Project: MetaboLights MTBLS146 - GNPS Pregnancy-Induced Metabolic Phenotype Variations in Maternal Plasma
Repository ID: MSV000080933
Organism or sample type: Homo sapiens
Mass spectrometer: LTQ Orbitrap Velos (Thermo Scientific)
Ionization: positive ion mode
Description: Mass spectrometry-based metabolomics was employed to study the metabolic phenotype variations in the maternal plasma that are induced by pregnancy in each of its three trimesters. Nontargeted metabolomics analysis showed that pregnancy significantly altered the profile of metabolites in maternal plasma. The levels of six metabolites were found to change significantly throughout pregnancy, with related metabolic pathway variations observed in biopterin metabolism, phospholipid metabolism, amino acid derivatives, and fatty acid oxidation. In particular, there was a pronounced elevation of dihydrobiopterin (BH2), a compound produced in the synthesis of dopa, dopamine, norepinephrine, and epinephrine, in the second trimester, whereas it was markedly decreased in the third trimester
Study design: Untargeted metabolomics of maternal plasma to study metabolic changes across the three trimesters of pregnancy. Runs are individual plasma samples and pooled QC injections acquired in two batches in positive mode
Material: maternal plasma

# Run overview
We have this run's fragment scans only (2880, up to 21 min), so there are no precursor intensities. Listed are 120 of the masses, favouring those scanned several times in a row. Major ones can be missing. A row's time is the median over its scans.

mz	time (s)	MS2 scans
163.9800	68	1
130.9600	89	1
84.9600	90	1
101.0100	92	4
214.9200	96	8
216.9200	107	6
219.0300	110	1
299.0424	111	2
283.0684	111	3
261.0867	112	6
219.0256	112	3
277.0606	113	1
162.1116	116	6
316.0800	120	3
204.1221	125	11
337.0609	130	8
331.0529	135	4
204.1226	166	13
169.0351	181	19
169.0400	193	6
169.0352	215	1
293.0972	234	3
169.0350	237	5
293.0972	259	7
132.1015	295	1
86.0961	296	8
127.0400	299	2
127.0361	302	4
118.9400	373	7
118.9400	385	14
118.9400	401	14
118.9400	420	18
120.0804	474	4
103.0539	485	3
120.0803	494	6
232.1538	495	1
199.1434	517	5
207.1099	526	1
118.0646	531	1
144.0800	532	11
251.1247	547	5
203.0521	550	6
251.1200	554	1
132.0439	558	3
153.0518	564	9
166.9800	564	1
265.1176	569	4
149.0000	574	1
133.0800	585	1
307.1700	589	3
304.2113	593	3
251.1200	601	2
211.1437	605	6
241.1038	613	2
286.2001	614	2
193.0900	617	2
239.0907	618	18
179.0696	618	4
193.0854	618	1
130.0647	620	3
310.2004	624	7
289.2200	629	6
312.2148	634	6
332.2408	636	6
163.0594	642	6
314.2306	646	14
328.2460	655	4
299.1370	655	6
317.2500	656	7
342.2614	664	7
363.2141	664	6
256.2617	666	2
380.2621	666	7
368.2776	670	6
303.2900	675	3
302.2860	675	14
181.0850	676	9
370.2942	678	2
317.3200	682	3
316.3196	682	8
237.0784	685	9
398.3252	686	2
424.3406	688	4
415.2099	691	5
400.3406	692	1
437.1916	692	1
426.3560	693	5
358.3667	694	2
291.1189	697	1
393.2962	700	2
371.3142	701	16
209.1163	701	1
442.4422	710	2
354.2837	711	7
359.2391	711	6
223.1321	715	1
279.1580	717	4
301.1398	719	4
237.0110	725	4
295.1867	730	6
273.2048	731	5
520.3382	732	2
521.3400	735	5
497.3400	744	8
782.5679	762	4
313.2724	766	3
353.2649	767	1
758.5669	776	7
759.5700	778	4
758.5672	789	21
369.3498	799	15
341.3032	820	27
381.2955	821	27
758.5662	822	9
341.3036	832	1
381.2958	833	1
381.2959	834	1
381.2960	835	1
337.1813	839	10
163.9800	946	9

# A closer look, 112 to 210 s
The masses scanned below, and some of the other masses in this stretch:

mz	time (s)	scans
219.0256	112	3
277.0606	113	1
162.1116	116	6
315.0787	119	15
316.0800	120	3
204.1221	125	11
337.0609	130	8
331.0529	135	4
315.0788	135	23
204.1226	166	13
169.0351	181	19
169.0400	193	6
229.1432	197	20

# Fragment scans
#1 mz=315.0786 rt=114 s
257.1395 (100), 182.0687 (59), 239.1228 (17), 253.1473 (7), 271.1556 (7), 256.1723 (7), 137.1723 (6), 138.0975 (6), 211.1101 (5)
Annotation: Best ion formula, uncertain: C10H16N2NaO8+. This scan alone may not settle the call. Some main peaks are unassigned, so the spectrum may be mixed.

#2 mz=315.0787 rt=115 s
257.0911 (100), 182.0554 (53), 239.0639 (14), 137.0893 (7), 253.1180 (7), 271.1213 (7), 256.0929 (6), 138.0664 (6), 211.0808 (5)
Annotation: Best ion formula, uncertain: C10H16N2NaO8+. This scan alone may not settle the call. Some main peaks are unassigned, so the spectrum may be mixed.

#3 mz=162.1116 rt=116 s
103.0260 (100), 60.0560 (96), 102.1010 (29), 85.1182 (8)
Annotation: Best ion formula, uncertain: C7H16NO3+. This scan alone may not settle the call.

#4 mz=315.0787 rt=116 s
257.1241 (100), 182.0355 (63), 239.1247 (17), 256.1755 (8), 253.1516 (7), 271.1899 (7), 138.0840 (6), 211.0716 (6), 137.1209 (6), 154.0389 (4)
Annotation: Best ion formula, uncertain: C10H16N2NaO8+. This scan alone may not settle the call. Some main peaks are unassigned, so the spectrum may be mixed.

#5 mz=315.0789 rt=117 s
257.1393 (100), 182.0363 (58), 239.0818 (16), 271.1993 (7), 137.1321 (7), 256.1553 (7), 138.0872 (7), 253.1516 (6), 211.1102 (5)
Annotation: Best ion formula, uncertain: C10H16N2NaO8+. This scan alone may not settle the call. Some main peaks are unassigned, so the spectrum may be mixed.

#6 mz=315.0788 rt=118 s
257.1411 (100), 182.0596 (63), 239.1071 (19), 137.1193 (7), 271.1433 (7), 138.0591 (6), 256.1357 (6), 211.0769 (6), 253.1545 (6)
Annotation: Ion formula C10H16N2NaO8+; adduct and structure open. This scan alone may not settle the call. Some main peaks are unassigned, so the spectrum may be mixed.

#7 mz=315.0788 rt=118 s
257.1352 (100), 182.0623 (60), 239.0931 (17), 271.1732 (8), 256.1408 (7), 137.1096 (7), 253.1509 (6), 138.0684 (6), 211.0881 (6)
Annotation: Ion formula C10H16N2NaO8+; adduct and structure open. This scan alone may not settle the call. Some main peaks are unassigned, so the spectrum may be mixed.

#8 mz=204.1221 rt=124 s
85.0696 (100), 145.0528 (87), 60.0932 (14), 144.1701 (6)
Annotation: Ion formula C9H18NO4+; adduct and structure open. This scan alone may not settle the call. Some main peaks are unassigned, so the spectrum may be mixed.

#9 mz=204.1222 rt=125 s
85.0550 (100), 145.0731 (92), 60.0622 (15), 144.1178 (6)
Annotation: Ion formula C9H18NO4+; adduct and structure open. This scan alone may not settle the call. Some main peaks are unassigned, so the spectrum may be mixed.

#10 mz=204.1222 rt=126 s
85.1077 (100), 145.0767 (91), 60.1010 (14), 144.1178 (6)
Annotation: Ion formula C9H18NO4+; adduct and structure open. This scan alone may not settle the call. Some main peaks are unassigned, so the spectrum may be mixed.

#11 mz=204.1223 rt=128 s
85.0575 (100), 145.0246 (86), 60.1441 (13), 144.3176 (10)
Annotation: Ion formula C9H18NO4+; adduct and structure open. This scan alone may not settle the call. Some main peaks are unassigned, so the spectrum may be mixed.

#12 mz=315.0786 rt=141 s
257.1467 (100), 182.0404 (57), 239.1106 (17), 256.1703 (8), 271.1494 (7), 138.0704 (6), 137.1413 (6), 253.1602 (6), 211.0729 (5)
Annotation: Best ion formula, uncertain: C10H16N2NaO8+. This scan alone may not settle the call. Some main peaks are unassigned, so the spectrum may be mixed.

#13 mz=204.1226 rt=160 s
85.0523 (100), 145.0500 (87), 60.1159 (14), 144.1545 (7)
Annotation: Best ion formula, uncertain: C9H18NO4+. This scan alone may not settle the call.
Annotated peaks:
  145.0500: C6H9O4+ loss of C3H9N

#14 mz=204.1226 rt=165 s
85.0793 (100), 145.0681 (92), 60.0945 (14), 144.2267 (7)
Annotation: Best ion formula, uncertain: C9H18NO4+. This scan alone may not settle the call. Some main peaks are unassigned, so the spectrum may be mixed.

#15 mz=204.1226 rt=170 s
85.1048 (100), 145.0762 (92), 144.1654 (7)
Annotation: Best ion formula, uncertain: C9H18NO4+. This scan alone may not settle the call. Some main peaks are unassigned, so the spectrum may be mixed.

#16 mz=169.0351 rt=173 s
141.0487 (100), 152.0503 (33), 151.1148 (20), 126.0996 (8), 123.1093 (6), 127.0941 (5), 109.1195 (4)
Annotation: Best ion formula, uncertain: C5H5N4O3+. This scan alone may not settle the call. Some main peaks are unassigned, so the spectrum may be mixed.

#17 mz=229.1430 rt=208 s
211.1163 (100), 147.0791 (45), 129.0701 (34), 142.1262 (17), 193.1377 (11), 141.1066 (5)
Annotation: Best ion formula, uncertain: C12H21O4+. This scan alone may not settle the call. Some main peaks are unassigned, so the spectrum may be mixed.

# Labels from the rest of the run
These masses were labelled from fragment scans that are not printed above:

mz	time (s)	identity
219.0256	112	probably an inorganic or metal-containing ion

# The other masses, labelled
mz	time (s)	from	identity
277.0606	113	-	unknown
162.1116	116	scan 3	tentatively C7H16NO3+
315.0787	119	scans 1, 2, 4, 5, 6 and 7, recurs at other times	tentatively C10H16N2NaO8+ (the spectrum may be mixed) (perhaps background, or a peak's tail)
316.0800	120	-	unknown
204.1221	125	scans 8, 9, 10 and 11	probably C9H18NO4+ (the spectrum may be mixed)
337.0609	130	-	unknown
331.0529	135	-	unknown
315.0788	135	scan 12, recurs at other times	tentatively C10H16N2NaO8+ (the spectrum may be mixed) (perhaps background, or a peak's tail)
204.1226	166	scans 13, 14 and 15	tentatively C9H18NO4+
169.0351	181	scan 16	tentatively C5H5N4O3+ (the spectrum may be mixed)
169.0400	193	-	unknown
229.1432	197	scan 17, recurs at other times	tentatively C12H21O4+ (the spectrum may be mixed) (perhaps background, or a peak's tail)